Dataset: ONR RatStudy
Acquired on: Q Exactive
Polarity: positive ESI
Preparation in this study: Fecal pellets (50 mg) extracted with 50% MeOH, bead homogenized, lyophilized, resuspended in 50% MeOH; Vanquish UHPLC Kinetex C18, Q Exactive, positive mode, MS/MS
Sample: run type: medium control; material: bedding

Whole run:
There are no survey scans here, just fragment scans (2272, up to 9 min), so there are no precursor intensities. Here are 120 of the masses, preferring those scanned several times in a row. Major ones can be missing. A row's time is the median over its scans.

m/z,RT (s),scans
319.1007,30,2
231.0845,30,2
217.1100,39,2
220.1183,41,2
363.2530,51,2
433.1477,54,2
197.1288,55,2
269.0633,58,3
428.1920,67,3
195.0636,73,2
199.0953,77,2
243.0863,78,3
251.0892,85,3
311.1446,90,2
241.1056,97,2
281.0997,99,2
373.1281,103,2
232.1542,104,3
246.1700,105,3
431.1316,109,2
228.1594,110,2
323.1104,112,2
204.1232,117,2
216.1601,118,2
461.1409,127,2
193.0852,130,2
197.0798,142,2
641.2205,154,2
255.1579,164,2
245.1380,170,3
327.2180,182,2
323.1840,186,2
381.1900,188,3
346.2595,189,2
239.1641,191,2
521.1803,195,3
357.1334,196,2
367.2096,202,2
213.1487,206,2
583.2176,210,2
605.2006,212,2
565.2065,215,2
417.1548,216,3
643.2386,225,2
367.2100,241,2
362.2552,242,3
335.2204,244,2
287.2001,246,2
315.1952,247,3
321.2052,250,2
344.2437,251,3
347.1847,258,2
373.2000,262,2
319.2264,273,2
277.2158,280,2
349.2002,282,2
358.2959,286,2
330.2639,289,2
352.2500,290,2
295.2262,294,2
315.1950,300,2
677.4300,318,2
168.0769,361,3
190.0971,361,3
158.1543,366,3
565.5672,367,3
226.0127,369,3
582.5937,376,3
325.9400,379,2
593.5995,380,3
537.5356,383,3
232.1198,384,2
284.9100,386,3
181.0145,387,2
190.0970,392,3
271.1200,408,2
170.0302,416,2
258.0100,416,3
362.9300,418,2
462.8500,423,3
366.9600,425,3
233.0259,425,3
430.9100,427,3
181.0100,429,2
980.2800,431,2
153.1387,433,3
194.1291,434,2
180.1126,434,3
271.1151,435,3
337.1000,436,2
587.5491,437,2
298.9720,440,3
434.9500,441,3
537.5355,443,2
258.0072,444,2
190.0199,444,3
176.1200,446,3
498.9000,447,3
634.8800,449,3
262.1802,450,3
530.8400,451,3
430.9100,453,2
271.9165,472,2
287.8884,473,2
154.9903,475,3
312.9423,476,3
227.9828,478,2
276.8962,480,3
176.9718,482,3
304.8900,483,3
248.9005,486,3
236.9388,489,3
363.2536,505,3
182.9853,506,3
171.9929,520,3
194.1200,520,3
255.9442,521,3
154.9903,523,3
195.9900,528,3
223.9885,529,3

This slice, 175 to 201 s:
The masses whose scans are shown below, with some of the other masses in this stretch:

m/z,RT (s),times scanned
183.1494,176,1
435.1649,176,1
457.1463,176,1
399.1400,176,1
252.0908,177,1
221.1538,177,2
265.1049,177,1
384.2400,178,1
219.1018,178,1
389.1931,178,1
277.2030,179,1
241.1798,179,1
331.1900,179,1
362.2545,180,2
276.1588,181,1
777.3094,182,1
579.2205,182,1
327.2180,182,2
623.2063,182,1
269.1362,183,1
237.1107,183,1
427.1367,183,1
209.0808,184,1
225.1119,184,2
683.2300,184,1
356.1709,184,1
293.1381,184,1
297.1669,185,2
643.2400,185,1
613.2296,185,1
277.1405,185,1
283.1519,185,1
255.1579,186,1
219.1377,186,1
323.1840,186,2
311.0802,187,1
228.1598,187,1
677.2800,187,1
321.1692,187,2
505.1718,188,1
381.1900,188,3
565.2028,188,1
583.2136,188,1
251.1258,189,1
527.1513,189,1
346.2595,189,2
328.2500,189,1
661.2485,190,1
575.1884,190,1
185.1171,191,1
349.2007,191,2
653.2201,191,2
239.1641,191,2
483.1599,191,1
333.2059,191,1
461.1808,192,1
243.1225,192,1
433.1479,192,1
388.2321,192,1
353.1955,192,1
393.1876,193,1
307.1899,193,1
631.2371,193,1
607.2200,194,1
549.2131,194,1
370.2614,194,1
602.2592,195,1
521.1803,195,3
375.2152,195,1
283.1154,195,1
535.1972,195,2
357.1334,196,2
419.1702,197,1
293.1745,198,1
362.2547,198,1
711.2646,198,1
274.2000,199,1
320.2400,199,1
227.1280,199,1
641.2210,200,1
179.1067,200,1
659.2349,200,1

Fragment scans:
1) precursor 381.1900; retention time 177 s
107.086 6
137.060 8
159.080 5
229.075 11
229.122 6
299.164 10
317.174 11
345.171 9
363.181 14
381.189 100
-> Likely formula C20H28O7 ([M+H]+, ion C20H29O7+).
Peak formulas, by exact mass:
107.086: C8H11+
137.060: C8H9O2+
159.080: C11H11O+
229.122: C15H17O2+
299.164: C19H23O3+
317.174: C19H25O4+ (CH2O2 + H2O lost)
345.171: C20H25O5+ (2 H2O lost)
363.181: C20H27O6+ (H2O lost)
381.189: precursor

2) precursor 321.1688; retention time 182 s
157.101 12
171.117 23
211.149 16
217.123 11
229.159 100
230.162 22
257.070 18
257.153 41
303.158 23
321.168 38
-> Likely formula C18H24O5 ([M+H]+, ion C18H25O5+).
Peak formulas, by exact mass:
157.101: C12H13+
171.117: C13H15+
211.149: C16H19+
217.123: C14H17O2+
229.159: C16H21O+ (C2H4O4 lost)
257.153: C17H21O2+ (CH2O2 + H2O lost)
303.158: C18H23O4+ (H2O lost)
321.168: precursor

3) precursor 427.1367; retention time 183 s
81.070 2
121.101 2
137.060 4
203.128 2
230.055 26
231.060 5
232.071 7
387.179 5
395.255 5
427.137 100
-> Best ion formula, uncertain: C21H24NaO8+.
Peak formulas, by exact mass:
81.070: C6H9+
121.101: C9H13+
137.060: C8H9O2+
203.128: C10H19O4+
230.055: C11H11NaO4+•
232.071: C11H13NaO4+•
427.137: precursor

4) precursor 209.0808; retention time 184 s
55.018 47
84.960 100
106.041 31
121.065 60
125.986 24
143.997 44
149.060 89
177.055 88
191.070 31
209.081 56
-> Ion formula C11H13O4+; adduct and structure open.
Peak formulas, by exact mass:
55.018: C3H3O+
106.041: C7H6O+•
121.065: C8H9O+ (C3H4O3 lost)
149.060: C9H9O2+ (C2H4O2 lost)
177.055: C10H9O3+ (CH4O lost)
191.070: C11H11O3+ (H2O lost)
209.081: precursor

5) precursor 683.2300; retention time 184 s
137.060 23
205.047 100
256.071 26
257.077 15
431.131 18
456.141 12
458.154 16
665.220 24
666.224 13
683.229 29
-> Likely formula C33H40O14 ([M+Na]+, ion C33H40NaO14+).
Peak formulas, by exact mass:
137.060: C8H9O2+
205.047: C9H10NaO4+
256.071: C13H13NaO4+•
257.077: C13H14NaO4+
431.131: C20H24NaO9+
458.154: C22H27NaO9+•
665.220: C33H38NaO13+ (H2O lost)
683.229: precursor

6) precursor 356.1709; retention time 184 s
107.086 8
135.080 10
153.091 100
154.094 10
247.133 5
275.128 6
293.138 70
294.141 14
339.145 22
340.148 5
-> Likely formula C17H22O7 ([M+NH4]+, ion C17H26NO7+).
Peak formulas, by exact mass:
107.086: C8H11+
135.080: C9H11O+
153.091: C9H13O2+
247.133: C15H19O3+
275.128: C16H19O4+
293.138: C16H21O5+ (CH5NO2 lost)
339.145: C17H23O7+ (NH3 lost)

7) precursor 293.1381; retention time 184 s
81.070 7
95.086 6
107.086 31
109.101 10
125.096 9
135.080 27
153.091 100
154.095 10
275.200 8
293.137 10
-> Best ion formula, uncertain: C16H21O5+.
Peak formulas, by exact mass:
81.070: C6H9+
95.086: C7H11+
107.086: C8H11+
109.101: C8H13+
125.096: C8H13O+
135.080: C9H11O+
153.091: C9H13O2+
293.137: precursor

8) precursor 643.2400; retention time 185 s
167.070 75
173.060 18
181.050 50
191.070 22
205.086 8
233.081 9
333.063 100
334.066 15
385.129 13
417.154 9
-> Ion formula C33H39O13+; adduct and structure open.
Peak formulas, by exact mass:
167.070: C9H11O3+
173.060: C11H9O2+
181.050: C9H9O4+
191.070: C11H11O3+
205.086: C12H13O3+
233.081: C13H13O4+
333.063: C16H13O8+
385.129: C21H21O7+
417.154: C22H25O8+

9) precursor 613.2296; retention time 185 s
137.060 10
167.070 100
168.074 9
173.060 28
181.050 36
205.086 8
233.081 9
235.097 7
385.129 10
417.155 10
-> Best ion formula, uncertain: C32H37O12+.
Peak formulas, by exact mass:
137.060: C8H9O2+
167.070: C9H11O3+
173.060: C11H9O2+
181.050: C9H9O4+
205.086: C12H13O3+
233.081: C13H13O4+
235.097: C13H15O4+
385.129: C21H21O7+
417.155: C22H25O8+

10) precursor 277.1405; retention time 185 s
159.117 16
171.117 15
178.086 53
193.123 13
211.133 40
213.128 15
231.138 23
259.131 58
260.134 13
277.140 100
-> Best ion formula, uncertain: C14H22NaO4+.
Peak formulas, by exact mass:
159.117: C12H15+
171.117: C13H15+
193.123: C12H17O2+ (C2H5NaO2 lost)
211.133: C12H19O3+ (C2H3NaO lost)
259.131: C14H20NaO3+ (H2O lost)
277.140: precursor

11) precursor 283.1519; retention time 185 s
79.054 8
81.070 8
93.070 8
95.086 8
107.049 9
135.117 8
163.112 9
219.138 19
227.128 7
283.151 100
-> Tentative formulas, best first: C15H23O5+, score 0.82. Under C15H23O5+: assigned ions: 227.128 C12H19O4+, 219.138 C14H19O2+, 163.112 C11H15O+, 135.117 C10H15+, 107.049 C7H7O+, 95.086 C7H11+, 93.070 C7H9+, 81.070 C6H9+, 79.054 C6H7+. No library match. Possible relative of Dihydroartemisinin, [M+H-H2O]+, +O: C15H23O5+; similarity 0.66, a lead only.

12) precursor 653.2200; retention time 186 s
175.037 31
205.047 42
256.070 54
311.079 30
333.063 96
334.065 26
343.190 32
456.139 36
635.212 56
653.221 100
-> Likely formula C32H38O13 ([M+Na]+, ion C32H38NaO13+).
Peak formulas, by exact mass:
175.037: C8H8NaO3+
205.047: C9H10NaO4+
256.070: C13H13NaO4+•
635.212: C32H36NaO12+ (H2O lost)
653.221: precursor

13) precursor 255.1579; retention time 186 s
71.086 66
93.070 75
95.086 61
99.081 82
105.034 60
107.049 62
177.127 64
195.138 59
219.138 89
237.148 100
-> Ion formula C14H23O4+; adduct and structure open.
Peak formulas, by exact mass:
71.086: C5H11+
93.070: C7H9+
95.086: C7H11+
99.081: C6H11O+
105.034: C7H5O+
107.049: C7H7O+
177.127: C12H17O+ (C2H6O3 lost)
195.138: C12H19O2+ (C2H4O2 lost)
219.138: C14H19O2+ (2 H2O lost)
237.148: C14H21O3+ (H2O lost)

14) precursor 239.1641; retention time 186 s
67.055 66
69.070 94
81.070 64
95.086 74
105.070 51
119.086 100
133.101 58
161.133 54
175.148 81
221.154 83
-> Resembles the [M+H-H2O]+ spectrum of 5-hydroxyculmorin (CC1(C)C(O)CCC2(C)C3C(O)CC2(C)C(O)C31, m/z 237.1849); the precursor differs by +O -CH2. That gives C14H23O3+. The formula is firmer than the structure.
Peak formulas, by exact mass:
67.055: C5H7+
69.070: C5H9+
81.070: C6H9+
95.086: C7H11+
105.070: C8H9+
119.086: C9H11+
133.101: C10H13+
161.133: C12H17+ (C2H6O3 lost)
175.148: C13H19+ (CH2O2 + H2O lost)
221.154: C14H21O2+ (H2O lost)

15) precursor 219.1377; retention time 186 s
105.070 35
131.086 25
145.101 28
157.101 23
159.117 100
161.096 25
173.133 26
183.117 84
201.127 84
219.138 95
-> Ion formula C14H19O2+; adduct and structure open.
Peak formulas, by exact mass:
105.070: C8H9+
131.086: C10H11+ (C4H8O2 lost)
145.101: C11H13+ (C3H6O2 lost)
157.101: C12H13+ (C2H6O2 lost)
159.117: C12H15+ (C2H4O2 lost)
161.096: C11H13O+ (C3H6O lost)
173.133: C13H17+ (CH2O2 lost)
183.117: C14H15+ (2 H2O lost)
201.127: C14H17O+ (H2O lost)
219.138: precursor

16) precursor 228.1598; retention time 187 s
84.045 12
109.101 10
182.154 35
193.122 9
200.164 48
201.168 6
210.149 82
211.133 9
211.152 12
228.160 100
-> Likely formula C12H21NO3 ([M+H]+, ion C12H22NO3+).
Ranked candidates for C12H21NO3 [M+H]+:
0.17 C8-homoserine lactone, CCCCCCCC(=O)NC1CCOC1=O
0.83 not listed
Peak formulas, by exact mass:
84.045: C4H6NO+
109.101: C8H13+
182.154: C11H20NO+ (CH2O2 lost)
193.122: C12H17O2+ (H2O + NH3 lost)
200.164: C11H22NO2+ (CO lost)
210.149: C12H20NO2+ (H2O lost)
211.133: C12H19O3+ (NH3 lost)
228.160: precursor

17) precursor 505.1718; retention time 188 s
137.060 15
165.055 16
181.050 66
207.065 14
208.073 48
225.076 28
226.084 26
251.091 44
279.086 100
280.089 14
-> Best ion formula, uncertain: C25H29O11+.
Peak formulas, by exact mass:
137.060: C8H9O2+
165.055: C9H9O3+
181.050: C9H9O4+
207.065: C11H11O4+
208.073: C11H12O4+•
225.076: C11H13O5+
226.084: C11H14O5+•
251.091: C13H15O5+
279.086: C14H15O6+

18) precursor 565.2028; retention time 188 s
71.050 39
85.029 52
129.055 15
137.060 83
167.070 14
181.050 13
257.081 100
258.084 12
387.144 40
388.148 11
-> Best ion formula, uncertain: C31H33O10+. Another ion of the same compound would help confirm this.
Peak formulas, by exact mass:
71.050: C4H7O+
85.029: C4H5O2+
129.055: C6H9O3+
137.060: C8H9O2+
167.070: C9H11O3+
181.050: C9H9O4+
257.081: C15H13O4+
387.144: C21H23O7+

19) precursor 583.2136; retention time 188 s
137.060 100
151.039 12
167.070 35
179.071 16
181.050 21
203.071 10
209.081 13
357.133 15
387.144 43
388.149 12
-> Ion formula C31H35O11+; adduct and structure open.
Peak formulas, by exact mass:
137.060: C8H9O2+
151.039: C8H7O3+
167.070: C9H11O3+
179.071: C10H11O3+
181.050: C9H9O4+
203.071: C12H11O3+
209.081: C11H13O4+
357.133: C20H21O6+
387.144: C21H23O7+

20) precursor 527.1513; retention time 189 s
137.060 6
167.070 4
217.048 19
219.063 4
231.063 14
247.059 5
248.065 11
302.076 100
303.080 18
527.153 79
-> Likely formula C25H28O11 ([M+Na]+, ion C25H28NaO11+).
Peak formulas, by exact mass:
137.060: C8H9O2+
167.070: C9H11O3+
217.048: C10H10NaO4+
219.063: C10H12NaO4+
231.063: C11H12NaO4+
247.059: C11H12NaO5+
248.065: C11H13NaO5+•
302.076: C14H15NaO6+•
527.153: precursor

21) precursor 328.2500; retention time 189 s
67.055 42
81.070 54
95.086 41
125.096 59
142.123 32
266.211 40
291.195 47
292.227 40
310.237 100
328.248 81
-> Tentative formulas, best first: C18H34NO4+, score 0.70. If right, neutral C18H33NO4, [M+H]+. Under C18H34NO4+: fragments: 310.237 C18H32NO3+, 292.227 C18H30NO2+, 266.211 C16H28NO2+, 142.123 C8H16NO+, 125.096 C8H13O+, 95.086 C7H11+, 81.070 C6H9+, 67.055 C5H7+. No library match.

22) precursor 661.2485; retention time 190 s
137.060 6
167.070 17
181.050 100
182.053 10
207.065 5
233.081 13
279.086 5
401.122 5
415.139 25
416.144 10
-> Likely formula C33H40O14 ([M+H]+, ion C33H41O14+).
Peak formulas, by exact mass:
137.060: C8H9O2+
167.070: C9H11O3+
181.050: C9H9O4+
207.065: C11H11O4+
233.081: C13H13O4+
279.086: C14H15O6+
401.122: C21H21O8+
415.139: C22H23O8+

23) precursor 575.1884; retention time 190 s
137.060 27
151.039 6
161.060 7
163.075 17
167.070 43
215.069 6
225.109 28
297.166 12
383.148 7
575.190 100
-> Best ion formula, uncertain: C30H32NaO10+. Another ion of the same compound would help confirm this.
Peak formulas, by exact mass:
137.060: C8H9O2+
151.039: C8H7O3+
161.060: C10H9O2+
163.075: C10H11O2+
167.070: C9H11O3+
225.109: C10H18NaO4+
575.190: precursor

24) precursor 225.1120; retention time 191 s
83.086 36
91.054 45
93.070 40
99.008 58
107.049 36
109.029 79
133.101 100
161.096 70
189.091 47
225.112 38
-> Ion formula C12H17O4+; adduct and structure open.
Peak formulas, by exact mass:
83.086: C6H11+
91.054: C7H7+
93.070: C7H9+
99.008: C4H3O3+
107.049: C7H7O+
109.029: C6H5O2+
133.101: C10H13+ (C2H4O4 lost)
161.096: C11H13O+ (CH2O2 + H2O lost)
189.091: C12H13O2+ (2 H2O lost)
225.112: precursor

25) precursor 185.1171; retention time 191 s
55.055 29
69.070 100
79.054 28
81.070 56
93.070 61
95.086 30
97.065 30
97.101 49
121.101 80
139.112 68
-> Level 3: related to the [M+H-H2O]+ ion of 10-Methoxy-10-oxodecanoic acid, COC(=O)CCCCCCCCC(=O)O, with -CH2 (-14.0157 Da). Ion formula C10H17O3+. The formula is firmer than the structure.
Peak formulas, by exact mass:
55.055: C4H7+
69.070: C5H9+
79.054: C6H7+
81.070: C6H9+
93.070: C7H9+ (C3H8O3 lost)
95.086: C7H11+ (C3H6O3 lost)
97.065: C6H9O+ (C4H8O2 lost)
97.101: C7H13+ (C3H4O3 lost)
121.101: C9H13+ (CH2O2 + H2O lost)
139.112: C9H15O+ (CH2O2 lost)

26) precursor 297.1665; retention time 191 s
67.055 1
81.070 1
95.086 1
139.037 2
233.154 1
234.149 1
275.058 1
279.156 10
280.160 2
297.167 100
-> Best ion formula, uncertain: C14H26NaO5+.
Peak formulas, by exact mass:
67.055: C5H7+
81.070: C6H9+
95.086: C7H11+
139.037: C5H8NaO3+
279.156: C14H24NaO4+ (H2O lost)
297.167: precursor

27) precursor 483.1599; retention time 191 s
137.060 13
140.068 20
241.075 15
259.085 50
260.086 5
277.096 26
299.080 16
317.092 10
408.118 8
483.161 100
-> Ion formula C24H28NaO9+; adduct and structure open. Another ion of the same compound would help confirm this. Some main peaks are unassigned, so the spectrum may be mixed.

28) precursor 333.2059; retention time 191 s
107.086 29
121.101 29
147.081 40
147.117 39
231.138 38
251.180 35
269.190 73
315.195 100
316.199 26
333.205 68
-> Ion formula C20H29O4+; adduct and structure open.
Peak formulas, by exact mass:
107.086: C8H11+
121.101: C9H13+
147.081: C10H11O+
147.117: C11H15+
231.138: C15H19O2+
251.180: C19H23+
269.190: C19H25O+ (CH2O2 + H2O lost)
315.195: C20H27O3+ (H2O lost)
333.205: precursor

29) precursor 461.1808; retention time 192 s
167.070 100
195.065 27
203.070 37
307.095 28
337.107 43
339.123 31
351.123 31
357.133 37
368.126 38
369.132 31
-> Likely formula C24H28O9 ([M+H]+, ion C24H29O9+).
Peak formulas, by exact mass:
167.070: C9H11O3+
195.065: C10H11O4+
203.070: C12H11O3+
339.123: C20H19O5+
351.123: C21H19O5+
357.133: C20H21O6+
368.126: C21H20O6+•
369.132: C21H21O6+ (C3H8O3 lost)

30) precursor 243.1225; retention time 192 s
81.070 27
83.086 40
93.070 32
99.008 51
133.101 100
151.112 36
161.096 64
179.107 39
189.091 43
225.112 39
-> A weak lead: FA 12:3;O3, C12H18O5, [M+H]+.
Peak formulas, by exact mass:
81.070: C6H9+
83.086: C6H11+
93.070: C7H9+
99.008: C4H3O3+
133.101: C10H13+
151.112: C10H15O+ (C2H4O4 lost)
161.096: C11H13O+
179.107: C11H15O2+ (CH2O2 + H2O lost)
189.091: C12H13O2+ (3 H2O lost)
225.112: C12H17O4+ (H2O lost)

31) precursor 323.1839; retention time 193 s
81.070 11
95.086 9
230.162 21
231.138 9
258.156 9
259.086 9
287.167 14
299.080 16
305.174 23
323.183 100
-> Precursor loses H2O to 305.174. Fragments with one fitting formula: 95.086 C7H11+, 81.070 C6H9+. No formula scored well. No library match.

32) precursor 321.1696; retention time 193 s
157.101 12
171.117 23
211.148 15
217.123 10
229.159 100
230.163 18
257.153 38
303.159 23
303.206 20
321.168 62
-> Likely formula C18H24O5 ([M+H]+, ion C18H25O5+).
Peak formulas, by exact mass:
157.101: C12H13+
171.117: C13H15+
211.148: C16H19+
217.123: C14H17O2+
229.159: C16H21O+ (C2H4O4 lost)
257.153: C17H21O2+ (CH2O2 + H2O lost)
303.159: C18H23O4+ (H2O lost)
321.168: precursor

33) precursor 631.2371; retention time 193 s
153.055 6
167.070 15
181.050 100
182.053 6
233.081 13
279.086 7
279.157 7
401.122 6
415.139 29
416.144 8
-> Comes out with scan 12, and the two masses fit one molecule, C32H38O13, as [M+Na]+ there and [M+H]+ here. Tentatively COc1cc(C(O)C(CO)Oc2c(OC)cc(C3OCC(C(=O)c4cc(OC)c(O)c(OC)c4)C3CO)cc2OC)ccc1O or a related isomer (C32H38O13, [M+H]+).
Ranked candidates for C32H38O13 [M+H]+:
0.25 COc1cc(C(O)C(CO)Oc2c(OC)cc(C3OCC(C(=O)c4cc(OC)c(O)c(OC)c4)C3CO)cc2OC)ccc1O
0.75 not listed
Peak formulas, by exact mass:
153.055: C8H9O3+
167.070: C9H11O3+
181.050: C9H9O4+
233.081: C13H13O4+
279.086: C14H15O6+
401.122: C21H21O8+
415.139: C22H23O8+

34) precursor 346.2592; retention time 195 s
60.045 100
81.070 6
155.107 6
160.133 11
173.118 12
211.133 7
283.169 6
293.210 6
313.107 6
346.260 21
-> Best ion formula, uncertain: C18H36NO5+. This scan alone may not settle the call.
Peak formulas, by exact mass:
60.045: C2H6NO+
81.070: C6H9+
155.107: C9H15O2+
160.133: C8H18NO2+
173.118: C9H17O3+
293.210: C18H29O3+ (2 H2O + NH3 lost)
346.260: precursor

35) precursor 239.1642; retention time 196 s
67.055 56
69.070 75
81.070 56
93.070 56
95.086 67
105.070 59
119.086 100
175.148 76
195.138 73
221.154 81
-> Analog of 1-methyl-4-(6-methylhept-5-en-2-yl)-2,3-dioxabicyclo[2.2.2]oct-5-ene (CC(C)=CCCC(C)C12C=CC(C)(CC1)OO2); mass difference +1.9793, +O -CH2. Likely C14H22O3, observed as [M+H]+. The link is tentative.
Peak formulas, by exact mass:
67.055: C5H7+
69.070: C5H9+
81.070: C6H9+
93.070: C7H9+
95.086: C7H11+
105.070: C8H9+
119.086: C9H11+
175.148: C13H19+ (CH2O2 + H2O lost)
221.154: C14H21O2+ (H2O lost)

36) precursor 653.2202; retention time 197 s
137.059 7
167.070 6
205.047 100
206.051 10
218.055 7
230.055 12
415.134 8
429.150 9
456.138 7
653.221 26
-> Comes out with scan 33, and the two masses fit one molecule, C32H38O13, as [M+H]+ there and [M+Na]+ here. That would make the ion C32H38NaO13+.
Peak formulas, by exact mass:
137.059: C8H9O2+
167.070: C9H11O3+
205.047: C9H10NaO4+
230.055: C11H11NaO4+•
429.150: C21H26NaO8+
653.221: precursor

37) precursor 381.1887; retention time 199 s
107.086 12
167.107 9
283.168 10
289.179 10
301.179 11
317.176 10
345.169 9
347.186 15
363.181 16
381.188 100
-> Likely formula C20H28O7 ([M+H]+, ion C20H29O7+).
Peak formulas, by exact mass:
107.086: C8H11+
167.107: C10H15O2+
283.168: C19H23O2+
289.179: C18H25O3+ (C2H4O4 lost)
301.179: C19H25O3+ (CH4O4 lost)
317.176: C19H25O4+ (CH2O2 + H2O lost)
345.169: C20H25O5+ (2 H2O lost)
363.181: C20H27O6+ (H2O lost)
381.188: precursor

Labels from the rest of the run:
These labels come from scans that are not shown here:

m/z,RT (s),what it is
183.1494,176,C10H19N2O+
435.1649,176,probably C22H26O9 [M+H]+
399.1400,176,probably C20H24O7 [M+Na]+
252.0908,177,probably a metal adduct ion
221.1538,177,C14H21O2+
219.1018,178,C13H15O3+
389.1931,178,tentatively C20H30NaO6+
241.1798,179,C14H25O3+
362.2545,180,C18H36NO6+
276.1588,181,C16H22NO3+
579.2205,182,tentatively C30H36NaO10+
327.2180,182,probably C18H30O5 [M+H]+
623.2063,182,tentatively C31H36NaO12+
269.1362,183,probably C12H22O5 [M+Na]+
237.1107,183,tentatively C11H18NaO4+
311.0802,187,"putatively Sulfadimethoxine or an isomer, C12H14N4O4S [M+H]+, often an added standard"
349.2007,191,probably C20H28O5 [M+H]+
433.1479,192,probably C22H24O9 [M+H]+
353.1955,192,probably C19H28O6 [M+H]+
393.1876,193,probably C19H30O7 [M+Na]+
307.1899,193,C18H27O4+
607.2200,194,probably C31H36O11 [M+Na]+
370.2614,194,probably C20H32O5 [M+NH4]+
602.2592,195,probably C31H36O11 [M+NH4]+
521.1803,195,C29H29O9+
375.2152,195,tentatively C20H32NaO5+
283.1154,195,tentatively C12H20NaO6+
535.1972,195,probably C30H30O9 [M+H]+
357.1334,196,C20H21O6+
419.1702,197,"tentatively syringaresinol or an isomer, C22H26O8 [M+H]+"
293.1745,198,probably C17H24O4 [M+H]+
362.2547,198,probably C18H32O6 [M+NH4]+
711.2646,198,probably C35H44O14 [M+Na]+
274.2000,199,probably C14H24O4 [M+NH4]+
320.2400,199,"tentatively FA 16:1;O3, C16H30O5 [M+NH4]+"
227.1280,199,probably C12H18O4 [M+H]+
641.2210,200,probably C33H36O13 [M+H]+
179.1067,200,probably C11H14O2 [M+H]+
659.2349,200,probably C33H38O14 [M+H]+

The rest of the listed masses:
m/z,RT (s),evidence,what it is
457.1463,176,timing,probably [M+Na]+ of the molecule that gives 435.1649 (C22H26O9)
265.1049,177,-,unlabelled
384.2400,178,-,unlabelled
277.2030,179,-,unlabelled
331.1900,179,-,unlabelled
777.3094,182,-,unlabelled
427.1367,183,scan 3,tentatively C21H24NaO8+
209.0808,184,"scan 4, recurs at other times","C11H13O4+ (perhaps background, or a peak's tail)"
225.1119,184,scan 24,C12H17O4+
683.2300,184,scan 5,probably C33H40O14 [M+Na]+
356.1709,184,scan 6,probably C17H22O7 [M+NH4]+
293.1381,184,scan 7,tentatively C16H21O5+
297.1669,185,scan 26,tentatively C14H26NaO5+
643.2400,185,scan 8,C33H39O13+
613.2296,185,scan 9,tentatively C32H37O12+
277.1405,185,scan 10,tentatively C14H22NaO4+
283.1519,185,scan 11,unlabelled
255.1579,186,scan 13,C14H23O4+
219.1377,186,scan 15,C14H19O2+
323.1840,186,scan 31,unlabelled
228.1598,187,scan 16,probably C12H21NO3 [M+H]+
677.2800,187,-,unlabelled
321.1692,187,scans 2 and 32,probably C18H24O5 [M+H]+
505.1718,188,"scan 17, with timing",probably [M+H]+ of the molecule that gives 527.1513 (C25H28O11)
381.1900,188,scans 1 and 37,probably C20H28O7 [M+H]+
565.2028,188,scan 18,tentatively C31H33O10+
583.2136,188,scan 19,C31H35O11+
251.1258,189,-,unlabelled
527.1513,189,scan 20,probably C25H28O11 [M+Na]+
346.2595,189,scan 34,tentatively C18H36NO5+
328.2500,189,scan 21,unlabelled
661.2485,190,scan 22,probably C33H40O14 [M+H]+
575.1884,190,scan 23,tentatively C30H32NaO10+
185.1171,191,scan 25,C10H17O3+
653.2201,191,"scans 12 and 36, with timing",probably [M+Na]+ of the molecule that gives 631.2371 (C32H38O13)
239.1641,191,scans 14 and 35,probably C14H22O3 [M+H]+
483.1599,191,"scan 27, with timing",probably [M+Na]+ of the molecule that gives 461.1808 (C24H28O9)
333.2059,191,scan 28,C20H29O4+
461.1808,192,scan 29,probably C24H28O9 [M+H]+
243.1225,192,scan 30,"tentatively FA 12:3;O3, C12H18O5 [M+H]+"
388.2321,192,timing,probably [M+NH4]+ of the molecule that gives 393.1876 (C19H30O7)
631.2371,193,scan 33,"tentatively COc1cc(C(O)C(CO)Oc2c(OC)cc(C3OCC(C(=O)c4cc(OC)c(O)c(OC)c4)C3CO)cc2OC)ccc1O or an isomer, C32H38O13 [M+H]+"
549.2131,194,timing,probably [M+H-2H2O]+ of the molecule that gives 602.2592 (C31H36O11)

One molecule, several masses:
- At 176 s, 2 masses probably come from one molecule, C22H26O9: 435.1649 [M+H]+ and 457.1463 [M+Na]+.
- At 189 s, 2 masses probably come from one molecule, C25H28O11: 527.1513 [M+Na]+ and 505.1718 [M+H]+.
- At 192 s, 2 masses probably come from one molecule, C24H28O9: 461.1808 [M+H]+ and 483.1599 [M+Na]+.
- At 193 s, 2 masses probably come from one molecule, C19H30O7: 393.1876 [M+Na]+ and 388.2321 [M+NH4]+.
- At 193 s, 2 masses probably come from one molecule, tentatively COc1cc(C(O)C(CO)Oc2c(OC)cc(C3OCC(C(=O)c4cc(OC)c(O)c(OC)c4)C3CO)cc2OC)ccc1O or an isomer (C32H38O13): 631.2371 [M+H]+ and 653.2201 [M+Na]+.
- At 195 s, 2 masses probably come from one molecule, C31H36O11: 602.2592 [M+NH4]+ and 549.2131 [M+H-2H2O]+.